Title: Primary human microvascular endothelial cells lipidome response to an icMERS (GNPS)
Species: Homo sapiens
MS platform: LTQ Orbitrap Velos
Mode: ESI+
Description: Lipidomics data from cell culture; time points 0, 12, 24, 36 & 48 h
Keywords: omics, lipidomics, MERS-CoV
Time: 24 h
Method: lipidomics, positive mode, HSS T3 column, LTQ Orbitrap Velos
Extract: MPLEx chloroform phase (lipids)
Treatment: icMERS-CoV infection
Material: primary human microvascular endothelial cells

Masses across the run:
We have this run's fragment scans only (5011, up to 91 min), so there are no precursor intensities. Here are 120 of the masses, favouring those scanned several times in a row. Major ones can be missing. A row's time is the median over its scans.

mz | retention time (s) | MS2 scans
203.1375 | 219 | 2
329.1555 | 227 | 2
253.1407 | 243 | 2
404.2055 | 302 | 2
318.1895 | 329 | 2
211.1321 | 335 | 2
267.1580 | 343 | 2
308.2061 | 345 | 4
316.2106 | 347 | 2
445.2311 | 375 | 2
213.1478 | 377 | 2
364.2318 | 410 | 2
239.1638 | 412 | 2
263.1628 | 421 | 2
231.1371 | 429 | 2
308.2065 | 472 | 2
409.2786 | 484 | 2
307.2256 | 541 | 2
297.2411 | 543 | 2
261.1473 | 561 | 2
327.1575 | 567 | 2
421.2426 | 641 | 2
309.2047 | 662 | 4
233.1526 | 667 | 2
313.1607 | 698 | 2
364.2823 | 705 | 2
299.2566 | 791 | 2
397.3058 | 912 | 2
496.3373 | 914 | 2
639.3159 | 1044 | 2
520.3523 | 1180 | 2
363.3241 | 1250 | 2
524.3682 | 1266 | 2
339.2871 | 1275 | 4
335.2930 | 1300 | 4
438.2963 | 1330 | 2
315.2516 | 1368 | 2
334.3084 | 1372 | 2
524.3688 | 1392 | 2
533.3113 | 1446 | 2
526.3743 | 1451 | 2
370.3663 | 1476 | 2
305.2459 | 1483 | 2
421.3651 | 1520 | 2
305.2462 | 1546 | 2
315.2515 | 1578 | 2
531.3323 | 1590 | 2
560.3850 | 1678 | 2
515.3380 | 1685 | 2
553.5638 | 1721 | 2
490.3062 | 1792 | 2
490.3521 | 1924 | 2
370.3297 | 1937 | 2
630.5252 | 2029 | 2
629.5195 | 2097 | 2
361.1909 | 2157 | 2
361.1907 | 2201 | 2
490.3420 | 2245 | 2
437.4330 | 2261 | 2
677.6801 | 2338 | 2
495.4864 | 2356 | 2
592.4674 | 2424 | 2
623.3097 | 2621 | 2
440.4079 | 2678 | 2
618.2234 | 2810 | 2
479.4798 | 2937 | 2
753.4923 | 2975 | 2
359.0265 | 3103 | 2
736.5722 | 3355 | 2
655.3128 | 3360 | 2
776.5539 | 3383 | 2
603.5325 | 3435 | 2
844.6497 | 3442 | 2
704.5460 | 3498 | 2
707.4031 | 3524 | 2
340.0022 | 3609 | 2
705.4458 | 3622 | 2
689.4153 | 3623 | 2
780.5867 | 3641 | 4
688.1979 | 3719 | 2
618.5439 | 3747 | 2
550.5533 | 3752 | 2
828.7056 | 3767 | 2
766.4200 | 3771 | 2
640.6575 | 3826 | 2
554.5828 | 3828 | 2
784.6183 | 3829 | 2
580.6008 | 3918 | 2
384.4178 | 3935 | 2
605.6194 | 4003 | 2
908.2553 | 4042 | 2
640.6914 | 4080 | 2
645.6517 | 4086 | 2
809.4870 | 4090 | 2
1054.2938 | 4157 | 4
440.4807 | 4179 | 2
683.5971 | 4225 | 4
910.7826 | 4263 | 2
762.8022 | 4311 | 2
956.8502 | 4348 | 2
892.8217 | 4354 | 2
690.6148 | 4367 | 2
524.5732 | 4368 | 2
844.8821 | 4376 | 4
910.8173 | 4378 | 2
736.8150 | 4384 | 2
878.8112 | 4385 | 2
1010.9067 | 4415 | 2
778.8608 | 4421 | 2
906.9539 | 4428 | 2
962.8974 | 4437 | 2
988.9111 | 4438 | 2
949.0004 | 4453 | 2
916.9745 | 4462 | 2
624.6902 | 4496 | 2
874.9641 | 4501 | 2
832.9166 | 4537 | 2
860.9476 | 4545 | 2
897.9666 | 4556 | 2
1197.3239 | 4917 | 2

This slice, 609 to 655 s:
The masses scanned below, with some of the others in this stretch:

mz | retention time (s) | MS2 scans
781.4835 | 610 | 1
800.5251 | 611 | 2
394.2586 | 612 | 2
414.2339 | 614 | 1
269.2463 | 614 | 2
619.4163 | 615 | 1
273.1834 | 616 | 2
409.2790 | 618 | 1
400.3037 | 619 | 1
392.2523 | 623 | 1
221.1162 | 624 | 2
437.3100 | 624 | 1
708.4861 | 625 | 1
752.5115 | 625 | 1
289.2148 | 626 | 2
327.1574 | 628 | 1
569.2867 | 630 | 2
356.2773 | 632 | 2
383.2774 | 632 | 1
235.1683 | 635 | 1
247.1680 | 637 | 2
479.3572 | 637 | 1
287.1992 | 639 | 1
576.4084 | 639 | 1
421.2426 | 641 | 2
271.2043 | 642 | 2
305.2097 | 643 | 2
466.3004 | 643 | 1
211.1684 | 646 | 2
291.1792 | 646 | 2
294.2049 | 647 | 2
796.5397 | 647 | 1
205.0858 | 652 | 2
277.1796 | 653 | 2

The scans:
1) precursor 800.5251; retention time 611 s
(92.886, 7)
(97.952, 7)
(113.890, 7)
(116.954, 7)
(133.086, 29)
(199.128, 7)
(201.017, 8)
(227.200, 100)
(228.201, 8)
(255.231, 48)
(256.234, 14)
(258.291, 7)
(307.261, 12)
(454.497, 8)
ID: Ion C42H70N7O8+, likely [2M+NH4]+ of C21H33N3O4; structure open. Another ion of the same compound would help confirm this. (p = 0.73).
Peaks: 227.200 C14H27O2+ | 255.231 C16H31O2+ | 307.261 C18H33N3O+• | 454.497 C30H64NO+

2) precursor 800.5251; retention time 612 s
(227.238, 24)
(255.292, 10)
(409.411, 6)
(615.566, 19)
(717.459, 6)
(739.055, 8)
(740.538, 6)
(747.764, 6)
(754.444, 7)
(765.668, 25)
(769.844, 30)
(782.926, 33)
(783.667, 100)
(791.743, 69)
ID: Tentative composition C42H70N7O8+. Another ion of the same compound would help confirm this. Some main peaks are unassigned, so the spectrum may be mixed.

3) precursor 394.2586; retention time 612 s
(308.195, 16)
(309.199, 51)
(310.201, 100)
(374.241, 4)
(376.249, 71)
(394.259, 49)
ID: Tentative composition C19H40NO5S+. This scan alone may not settle the call.

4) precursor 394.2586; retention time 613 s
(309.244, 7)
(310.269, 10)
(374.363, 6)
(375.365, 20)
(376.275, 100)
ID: Tentative composition C19H40NO5S+. This scan alone may not settle the call. Some main peaks are unassigned, so the spectrum may be mixed.

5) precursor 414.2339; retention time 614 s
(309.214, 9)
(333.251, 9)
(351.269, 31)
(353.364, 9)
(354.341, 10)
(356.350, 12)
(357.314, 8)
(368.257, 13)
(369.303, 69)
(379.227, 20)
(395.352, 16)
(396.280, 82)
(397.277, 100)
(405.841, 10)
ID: Composition C21H33N3NaO4+; not identified further. Another ion of the same compound would help confirm this.

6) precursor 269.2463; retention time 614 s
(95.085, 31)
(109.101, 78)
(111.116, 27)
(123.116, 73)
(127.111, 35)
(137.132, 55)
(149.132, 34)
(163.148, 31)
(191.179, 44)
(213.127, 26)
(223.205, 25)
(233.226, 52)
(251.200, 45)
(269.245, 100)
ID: Ion C17H33O2+, likely [M+H]+ of C17H32O2; structure open. (p = 0.84).
Peaks: 95.085 C7H11+ | 109.101 C8H13+ | 111.116 C8H15+ | 123.116 C9H15+ | 127.111 C8H15O+ | 137.132 C10H17+ | 191.179 C14H23+ | 223.205 C15H27O+ (C2H6O lost) | 233.226 C17H29+ (2 H2O lost) | 269.245 precursor

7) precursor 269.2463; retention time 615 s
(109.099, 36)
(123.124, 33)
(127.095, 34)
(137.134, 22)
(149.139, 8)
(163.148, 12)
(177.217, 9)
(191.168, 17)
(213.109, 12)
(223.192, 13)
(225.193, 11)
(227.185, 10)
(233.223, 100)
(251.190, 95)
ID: Composition C17H33O2+; not identified further. This scan alone may not settle the call. Some main peaks are unassigned, so the spectrum may be mixed.

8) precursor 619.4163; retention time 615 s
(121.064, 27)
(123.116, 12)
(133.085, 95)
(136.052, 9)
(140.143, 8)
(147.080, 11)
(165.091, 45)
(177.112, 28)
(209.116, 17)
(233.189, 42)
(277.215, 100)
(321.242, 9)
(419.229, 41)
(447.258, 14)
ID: Low-mass fragments fit 140.143 C9H18N+, 133.085 C6H13O3+, 123.116 C9H15+, 121.064 C8H9O+. Often a marker: 133.085 (polyethylene glycol unit); isomers are possible. Formula: undetermined. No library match.

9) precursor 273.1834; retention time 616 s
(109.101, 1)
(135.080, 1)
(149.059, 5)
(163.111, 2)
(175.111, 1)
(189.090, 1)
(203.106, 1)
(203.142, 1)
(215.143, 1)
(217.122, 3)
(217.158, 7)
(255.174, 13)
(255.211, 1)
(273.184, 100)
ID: Composition C18H25O2+; not identified further. (p = 0.99).
Peaks: 109.101 C8H13+ | 135.080 C9H11O+ | 149.059 C9H9O2+ | 163.111 C11H15O+ | 175.111 C12H15O+ (C6H10O lost) | 189.090 C12H13O2+ (C6H12 lost) | 203.106 C13H15O2+ (C5H10 lost) | 203.142 C14H19O+ (C4H6O lost) | 215.143 C15H19O+ (C3H6O lost) | 217.122 C14H17O2+ (C4H8 lost) | 217.158 C15H21O+ (C3H4O lost) | 255.174 C18H23O+ (H2O lost) | 273.184 precursor

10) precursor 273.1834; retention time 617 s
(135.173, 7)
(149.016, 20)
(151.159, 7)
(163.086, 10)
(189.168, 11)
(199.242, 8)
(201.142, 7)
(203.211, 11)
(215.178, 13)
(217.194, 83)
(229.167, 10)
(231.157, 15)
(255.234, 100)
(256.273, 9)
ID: Composition C18H25O2+; not identified further. This scan alone may not settle the call.

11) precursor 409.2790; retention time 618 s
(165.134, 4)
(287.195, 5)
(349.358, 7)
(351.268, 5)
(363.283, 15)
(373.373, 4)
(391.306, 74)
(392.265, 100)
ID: Tentative composition C21H37N4O4+. Another ion of the same compound would help confirm this. Some main peaks are unassigned, so the spectrum may be mixed.

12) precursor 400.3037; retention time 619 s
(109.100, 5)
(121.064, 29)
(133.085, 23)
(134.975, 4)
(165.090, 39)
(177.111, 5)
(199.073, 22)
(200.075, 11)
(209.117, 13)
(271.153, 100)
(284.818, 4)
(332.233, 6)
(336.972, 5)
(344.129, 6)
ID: Likely Triton X-45(n=4), CC(C)(C)CC(C)(C)c1ccc(OCCOCCOCCOCCO)cc1 (C22H38O5, [M+NH4]+). (p = 0.70).
Peaks: 109.100 C8H13+ | 121.064 C8H9O+ | 165.090 C10H13O2+ | 209.117 C12H17O3+ | 271.153 C14H23O5+ from *c1ccc(OCCOCCOCCOCCO)cc1
Candidates for C22H38O5 [M+NH4]+, with the chance of each: Triton X-45(n=4), CC(C)(C)CC(C)(C)c1ccc(OCCOCCOCCOCCO)cc1 (70%) | CCCCCC(C)(C)c1ccc(OCCOCCOCCOCCO)cc1 (4%) | not listed (26%)

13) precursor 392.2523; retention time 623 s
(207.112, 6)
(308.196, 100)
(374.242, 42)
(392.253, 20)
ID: Composition C21H34N3O4+; not identified further. (p = 1.00).
Peaks: 207.112 C11H15N2O2+ | 308.196 C16H26N3O3+ (C5H8O lost) | 374.242 C21H32N3O3+ (H2O lost) | 392.253 precursor

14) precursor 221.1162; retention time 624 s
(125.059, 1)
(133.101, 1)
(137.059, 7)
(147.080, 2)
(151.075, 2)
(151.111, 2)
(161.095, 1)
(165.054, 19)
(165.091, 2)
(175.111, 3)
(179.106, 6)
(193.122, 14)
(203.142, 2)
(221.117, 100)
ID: Composition C13H17O3+; not identified further. (p = 1.00).
Peaks: 125.059 C7H9O2+ (C6H8O lost) | 133.101 C10H13+ (C3H4O3 lost) | 137.059 C8H9O2+ (C5H8O lost) | 147.080 C10H11O+ (C3H6O2 lost) | 151.075 C9H11O2+ (C4H6O lost) | 151.111 C10H15O+ (C3H2O2 lost) | 161.095 C11H13O+ (C2H4O2 lost) | 165.054 C9H9O3+ (C4H8 lost) | 165.091 C10H13O2+ (C3H4O lost) | 175.111 C12H15O+ (CH2O2 lost) | 179.106 C11H15O2+ (C2H2O lost) | 193.122 C12H17O2+ (CO lost) | 221.117 precursor

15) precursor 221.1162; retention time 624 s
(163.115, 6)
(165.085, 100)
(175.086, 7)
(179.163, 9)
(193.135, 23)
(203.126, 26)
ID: Composition C13H17O3+; not identified further. This scan alone may not settle the call. Some main peaks are unassigned, so the spectrum may be mixed.

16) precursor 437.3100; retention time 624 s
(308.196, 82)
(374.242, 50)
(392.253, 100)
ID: Tentative composition C23H41N4O4+. (p = 0.54).
Peaks: 308.196 C16H26N3O3+ | 374.242 C21H32N3O3+ | 392.253 C21H34N3O4+ (C2H7N lost)

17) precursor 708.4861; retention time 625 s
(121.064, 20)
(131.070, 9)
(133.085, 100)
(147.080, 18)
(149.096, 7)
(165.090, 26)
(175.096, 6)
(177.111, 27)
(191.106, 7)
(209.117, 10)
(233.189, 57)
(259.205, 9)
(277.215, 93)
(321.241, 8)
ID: Ion C36H70NO12+, likely [M+NH4]+ of C36H66O12; structure open. (p = 0.90).
Peaks: 121.064 C8H9O+ | 131.070 C6H11O3+ | 133.085 C6H13O3+ | 147.080 C10H11O+ | 149.096 C10H13O+ | 165.090 C10H13O2+ | 175.096 C8H15O4+ | 177.111 C8H17O4+ | 191.106 C12H15O2+ | 209.117 C12H17O3+ | 233.189 C16H25O+ | 259.205 C18H27O+ | 277.215 C18H29O2+ | 321.241 C20H33O3+
Candidates for C36H66O12 [M+NH4]+, with the chance of each: Octoxynol-11, CC(C)(C)CC(C)(C)c1ccc(OCCOCCOCCOCCOCCOCCOCCOCCOCCOCCOCCO)cc1 (44%) | CCCCCCCCc1ccc(OCCOCCOCCOCCOCCOCCOCCOCCOCCOCCOCCO)cc1 (20%) | not listed (36%)

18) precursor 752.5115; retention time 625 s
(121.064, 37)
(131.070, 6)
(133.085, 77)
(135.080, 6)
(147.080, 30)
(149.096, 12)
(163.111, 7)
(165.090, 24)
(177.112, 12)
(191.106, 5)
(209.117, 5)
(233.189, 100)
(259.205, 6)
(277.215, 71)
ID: Tentatively CC(C)(C)CC(C)(C)c1ccc(OCCOCCOCCOCCOCCOCCOCCOCCOCCOCCOCCOCCO)cc1 or a related isomer (C38H70O13, [M+NH4]+). (p = 0.51).
Peaks: 121.064 C8H9O+ | 131.070 C6H11O3+ | 133.085 C6H13O3+ | 135.080 C9H11O+ | 147.080 C10H11O+ | 149.096 C10H13O+ | 163.111 C11H15O+ | 165.090 C10H13O2+ | 177.112 C8H17O4+ | 191.106 C12H15O2+ | 209.117 C12H17O3+ | 233.189 C16H25O+ | 259.205 C18H27O+ | 277.215 C18H29O2+
Candidates for C38H70O13 [M+NH4]+, with the chance of each: CC(C)(C)CC(C)(C)c1ccc(OCCOCCOCCOCCOCCOCCOCCOCCOCCOCCOCCOCCO)cc1 (25%) | CCCCCCCCc1ccc(OCCOCCOCCOCCOCCOCCOCCOCCOCCOCCOCCOCCO)cc1 (17%) | not listed (58%)

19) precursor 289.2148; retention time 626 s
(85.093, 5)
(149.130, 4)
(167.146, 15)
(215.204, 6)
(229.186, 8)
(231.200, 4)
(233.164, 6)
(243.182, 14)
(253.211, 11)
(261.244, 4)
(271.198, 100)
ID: Composition C19H29O2+; not identified further. This scan alone may not settle the call. Some main peaks are unassigned, so the spectrum may be mixed.

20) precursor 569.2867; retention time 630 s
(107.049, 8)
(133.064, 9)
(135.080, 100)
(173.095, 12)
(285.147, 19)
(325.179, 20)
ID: Tentatively CC(C)(c1ccc(O)cc1)c1ccc(OCC(O)COc2ccc(C(C)(C)c3ccc(OCC4CO4)cc3)cc2)cc1 or a related isomer (C36H40O6, [M+H]+). (p = 0.51). Class: Benzene and substituted derivatives.
Peaks: 107.049 C7H7O+ | 133.064 C9H9O+ | 135.080 C9H11O+ | 173.095 C12H13O+ | 285.147 C18H21O3+ | 325.179 C21H25O3+

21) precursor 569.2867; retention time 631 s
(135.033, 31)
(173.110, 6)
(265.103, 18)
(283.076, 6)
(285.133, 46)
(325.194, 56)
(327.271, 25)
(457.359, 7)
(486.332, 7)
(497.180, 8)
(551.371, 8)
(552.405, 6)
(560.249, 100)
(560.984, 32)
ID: Tentative composition C36H41O6+. This scan alone may not settle the call. Some main peaks are unassigned, so the spectrum may be mixed.

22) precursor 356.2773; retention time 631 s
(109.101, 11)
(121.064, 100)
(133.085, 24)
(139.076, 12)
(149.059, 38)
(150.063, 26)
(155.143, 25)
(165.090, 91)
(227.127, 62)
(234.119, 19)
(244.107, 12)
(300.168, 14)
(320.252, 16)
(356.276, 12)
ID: Ion C20H38NO4+, likely [M+NH4]+ of C20H34O4; structure open. (p = 0.81).
Peaks: 109.101 C8H13+ | 121.064 C8H9O+ | 139.076 C8H11O2+ | 149.059 C9H9O2+ | 155.143 C10H19O+ | 165.090 C10H13O2+ | 227.127 C12H19O4+ | 356.276 precursor
Candidates for C20H34O4 [M+NH4]+, with the chance of each: CC(C)(C)CC(C)(C)c1ccc(OCCOCCOCCO)cc1 (31%) | 2-[2-(2-octoxyethoxy)ethoxy]ethoxybenzene, CCCCCCCCOCCOCCOCCOc1ccccc1 (5%) | not listed (64%)

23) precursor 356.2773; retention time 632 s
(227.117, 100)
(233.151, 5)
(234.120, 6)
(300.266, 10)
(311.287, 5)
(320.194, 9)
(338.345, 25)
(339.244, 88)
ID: Tentative composition C20H38NO4+. This scan alone may not settle the call.

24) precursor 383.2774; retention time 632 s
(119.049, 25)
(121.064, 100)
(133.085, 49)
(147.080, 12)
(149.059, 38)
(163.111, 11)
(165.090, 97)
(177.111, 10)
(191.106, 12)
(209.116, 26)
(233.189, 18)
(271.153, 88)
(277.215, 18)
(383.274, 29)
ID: Likely Triton X-45(n=4), CC(C)(C)CC(C)(C)c1ccc(OCCOCCOCCOCCO)cc1 (C22H38O5, [M+H]+). (p = 0.75). Class: Benzene and substituted derivatives.
Peaks: 119.049 C8H7O+ | 121.064 C8H9O+ | 147.080 C10H11O+ | 149.059 C9H9O2+ | 163.111 C11H15O+ | 165.090 C10H13O2+ | 191.106 C12H15O2+ | 209.116 C12H17O3+ | 233.189 C16H25O+ from *CCOc1ccc(C(C)(C)CC(C)(C)C)cc1 | 271.153 C14H23O5+ from *c1ccc(OCCOCCOCCOCCO)cc1 | 277.215 C18H29O2+ from *CCOCCOc1ccc(C(C)(C)CC(C)(C)C)cc1 | 383.274 precursor
Candidates for C22H38O5 [M+H]+, with the chance of each: Triton X-45(n=4), CC(C)(C)CC(C)(C)c1ccc(OCCOCCOCCOCCO)cc1 (75%) | not listed (25%)

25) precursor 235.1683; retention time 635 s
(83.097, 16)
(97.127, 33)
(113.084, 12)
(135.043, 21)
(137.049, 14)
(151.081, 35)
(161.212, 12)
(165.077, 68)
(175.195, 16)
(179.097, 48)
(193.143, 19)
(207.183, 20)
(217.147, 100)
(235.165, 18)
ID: Composition C15H23O2+; not identified further. This scan alone may not settle the call. Some main peaks are unassigned, so the spectrum may be mixed.

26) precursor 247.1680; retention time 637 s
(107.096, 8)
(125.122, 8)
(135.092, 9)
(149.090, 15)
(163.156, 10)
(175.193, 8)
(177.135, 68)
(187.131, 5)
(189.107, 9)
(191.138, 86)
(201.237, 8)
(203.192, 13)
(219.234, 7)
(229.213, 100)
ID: Tentative composition C16H23O2+. This scan alone may not settle the call. Some main peaks are unassigned, so the spectrum may be mixed.

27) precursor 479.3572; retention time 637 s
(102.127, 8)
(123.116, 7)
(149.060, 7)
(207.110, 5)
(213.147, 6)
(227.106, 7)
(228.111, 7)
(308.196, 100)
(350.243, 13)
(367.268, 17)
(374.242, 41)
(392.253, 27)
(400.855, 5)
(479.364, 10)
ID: Tentative composition C26H47N4O4+. (p = 0.51).
Peaks: 102.127 C6H16N+ | 123.116 C9H15+ | 149.060 C9H9O2+ | 227.106 C15H15O2+ | 228.111 C13H14N3O+ | 308.196 C16H26N3O3+ | 350.243 C19H32N3O3+ | 367.268 C19H35N4O3+ | 392.253 C21H34N3O4+ (C5H13N lost)

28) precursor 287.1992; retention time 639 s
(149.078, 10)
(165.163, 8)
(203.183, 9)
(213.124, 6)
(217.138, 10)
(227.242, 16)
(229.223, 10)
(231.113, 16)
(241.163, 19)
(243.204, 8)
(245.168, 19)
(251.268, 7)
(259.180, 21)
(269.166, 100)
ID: Tentative composition C19H27O2+. Another ion of the same compound would help confirm this. Some main peaks are unassigned, so the spectrum may be mixed.

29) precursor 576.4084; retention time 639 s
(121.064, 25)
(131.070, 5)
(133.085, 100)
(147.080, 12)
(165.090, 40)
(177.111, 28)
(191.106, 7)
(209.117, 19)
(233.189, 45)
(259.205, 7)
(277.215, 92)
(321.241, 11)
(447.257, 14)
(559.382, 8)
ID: Tentatively Anapoe-X-114, CC(C)(C)CC(C)(C)c1ccc(OCCOCCOCCOCCOCCOCCOCCOCCO)cc1 (C30H54O9, [M+NH4]+). (p = 0.61).
Peaks: 121.064 C8H9O+ | 131.070 C6H11O3+ | 133.085 C6H13O3+ | 147.080 C10H11O+ | 165.090 C10H13O2+ | 177.111 C8H17O4+ | 191.106 C12H15O2+ | 209.117 C12H17O3+ | 233.189 C16H25O+ | 259.205 C18H27O+ | 277.215 C18H29O2+ | 447.257 C22H39O9+ | 559.382 C30H55O9+ (NH3 lost)
Candidates for C30H54O9 [M+NH4]+, with the chance of each: Anapoe-X-114, CC(C)(C)CC(C)(C)c1ccc(OCCOCCOCCOCCOCCOCCOCCOCCO)cc1 (61%) | not listed (39%)

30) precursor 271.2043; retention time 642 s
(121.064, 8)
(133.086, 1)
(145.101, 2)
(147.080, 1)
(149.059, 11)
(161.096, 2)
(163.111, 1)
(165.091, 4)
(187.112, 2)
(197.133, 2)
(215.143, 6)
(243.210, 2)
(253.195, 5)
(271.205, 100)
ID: Composition C19H27O+; not identified further. (p = 1.00).
Peaks: 121.064 C8H9O+ | 145.101 C11H13+ | 147.080 C10H11O+ | 161.096 C11H13O+ | 163.111 C11H15O+ | 187.112 C13H15O+ (C6H12 lost) | 197.133 C15H17+ (C4H10O lost) | 215.143 C15H19O+ (C4H8 lost) | 243.210 C18H27+ (CO lost) | 253.195 C19H25+ (H2O lost) | 271.205 precursor

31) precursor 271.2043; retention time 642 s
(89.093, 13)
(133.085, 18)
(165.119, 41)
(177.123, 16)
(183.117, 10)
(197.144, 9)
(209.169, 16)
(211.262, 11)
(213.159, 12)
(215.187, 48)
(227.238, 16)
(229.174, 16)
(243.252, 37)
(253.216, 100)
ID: Composition C19H27O+; not identified further. This scan alone may not settle the call. Some main peaks are unassigned, so the spectrum may be mixed.

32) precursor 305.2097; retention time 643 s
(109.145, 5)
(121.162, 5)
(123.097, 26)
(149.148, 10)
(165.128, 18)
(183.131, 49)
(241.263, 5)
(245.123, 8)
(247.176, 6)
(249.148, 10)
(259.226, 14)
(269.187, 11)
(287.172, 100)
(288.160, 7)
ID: Tentative composition C19H29O3+. Some main peaks are unassigned, so the spectrum may be mixed.

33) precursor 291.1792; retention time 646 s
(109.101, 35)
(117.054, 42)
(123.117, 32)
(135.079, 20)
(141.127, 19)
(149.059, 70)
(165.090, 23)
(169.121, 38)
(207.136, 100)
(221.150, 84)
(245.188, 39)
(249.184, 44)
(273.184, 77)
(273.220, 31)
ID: Tentative composition C14H27O6+. This spectrum alone may not be enough to confirm it.

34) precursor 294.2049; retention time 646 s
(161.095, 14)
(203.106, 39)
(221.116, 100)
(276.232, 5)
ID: Ion C17H28NO3+, likely [M+NH4]+ of C17H24O3; structure open. (p = 0.81). Class: Benzene and substituted derivatives.
Peaks: 161.095 C11H13O+ | 221.116 C13H17O3+ (C4H11N lost)

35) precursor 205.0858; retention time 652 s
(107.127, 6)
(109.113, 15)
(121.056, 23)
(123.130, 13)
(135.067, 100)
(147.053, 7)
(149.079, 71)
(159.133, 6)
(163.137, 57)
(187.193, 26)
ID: Composition C12H13O3+; not identified further. This scan alone may not settle the call. Some main peaks are unassigned, so the spectrum may be mixed.

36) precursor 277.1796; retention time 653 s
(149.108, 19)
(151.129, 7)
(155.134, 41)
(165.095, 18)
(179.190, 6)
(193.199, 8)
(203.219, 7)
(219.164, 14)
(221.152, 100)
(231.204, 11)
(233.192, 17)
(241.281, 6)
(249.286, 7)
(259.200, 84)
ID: Composition C17H25O3+; not identified further. This scan alone may not settle the call. Some main peaks are unassigned, so the spectrum may be mixed.

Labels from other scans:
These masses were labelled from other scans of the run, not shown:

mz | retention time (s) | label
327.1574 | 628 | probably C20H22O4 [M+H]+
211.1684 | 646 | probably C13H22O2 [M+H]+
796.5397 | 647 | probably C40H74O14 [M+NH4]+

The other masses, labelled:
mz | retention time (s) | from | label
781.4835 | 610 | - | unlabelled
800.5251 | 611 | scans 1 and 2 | probably C21H33N3O4 [2M+NH4]+
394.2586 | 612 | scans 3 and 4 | tentatively C19H40NO5S+
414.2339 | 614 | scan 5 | probably C21H33N3NaO4+
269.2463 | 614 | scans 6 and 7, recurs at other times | probably C17H32O2 [M+H]+ (perhaps background, or a peak's tail)
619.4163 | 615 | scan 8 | unlabelled
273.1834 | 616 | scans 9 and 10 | C18H25O2+
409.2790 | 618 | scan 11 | tentatively C21H37N4O4+ (the spectrum may be mixed)
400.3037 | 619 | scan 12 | likely Triton X-45(n=4), C22H38O5 [M+NH4]+, usually a lab contaminant
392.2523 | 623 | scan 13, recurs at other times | C21H34N3O4+ (perhaps background, or a peak's tail)
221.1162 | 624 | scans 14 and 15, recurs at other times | C13H17O3+ (perhaps background, or a peak's tail)
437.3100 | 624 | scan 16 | tentatively C23H41N4O4+
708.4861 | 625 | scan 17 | probably C36H66O12 [M+NH4]+
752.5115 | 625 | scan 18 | tentatively CC(C)(C)CC(C)(C)c1ccc(OCCOCCOCCOCCOCCOCCOCCOCCOCCOCCOCCOCCO)cc1 or an isomer, C38H70O13 [M+NH4]+, usually a lab contaminant
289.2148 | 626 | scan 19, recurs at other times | probably C19H29O2+ (the spectrum may be mixed) (perhaps background, or a peak's tail)
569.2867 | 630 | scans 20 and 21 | tentatively CC(C)(c1ccc(O)cc1)c1ccc(OCC(O)COc2ccc(C(C)(C)c3ccc(OCC4CO4)cc3)cc2)cc1 or an isomer, C36H40O6 [M+H]+, usually a lab contaminant
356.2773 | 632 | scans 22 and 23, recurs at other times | probably C20H34O4 [M+NH4]+ (perhaps background, or a peak's tail)
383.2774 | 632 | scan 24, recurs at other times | likely Triton X-45(n=4), C22H38O5 [M+H]+, usually a lab contaminant (perhaps background, or a peak's tail)
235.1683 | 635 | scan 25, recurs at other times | probably C15H23O2+ (the spectrum may be mixed) (perhaps background, or a peak's tail)
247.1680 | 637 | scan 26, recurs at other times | tentatively C16H23O2+ (the spectrum may be mixed) (perhaps background, or a peak's tail)
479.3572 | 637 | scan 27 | tentatively C26H47N4O4+
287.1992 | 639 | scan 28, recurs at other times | tentatively C19H27O2+ (the spectrum may be mixed) (perhaps background, or a peak's tail)
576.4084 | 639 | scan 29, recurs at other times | tentatively Anapoe-X-114, C30H54O9 [M+NH4]+, usually a lab contaminant (perhaps background, or a peak's tail)
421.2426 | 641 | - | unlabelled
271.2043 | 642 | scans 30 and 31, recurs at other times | C19H27O+ (perhaps background, or a peak's tail)
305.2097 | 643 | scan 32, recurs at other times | tentatively C19H29O3+ (the spectrum may be mixed) (perhaps background, or a peak's tail)
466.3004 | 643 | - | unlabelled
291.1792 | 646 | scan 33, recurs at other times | tentatively C14H27O6+ (perhaps background, or a peak's tail)
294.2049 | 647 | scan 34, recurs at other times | probably C17H24O3 [M+NH4]+ (perhaps background, or a peak's tail)
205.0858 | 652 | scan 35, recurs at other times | probably C12H13O3+ (the spectrum may be mixed) (perhaps background, or a peak's tail)
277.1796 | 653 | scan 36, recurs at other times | probably C17H25O3+ (the spectrum may be mixed) (perhaps background, or a peak's tail)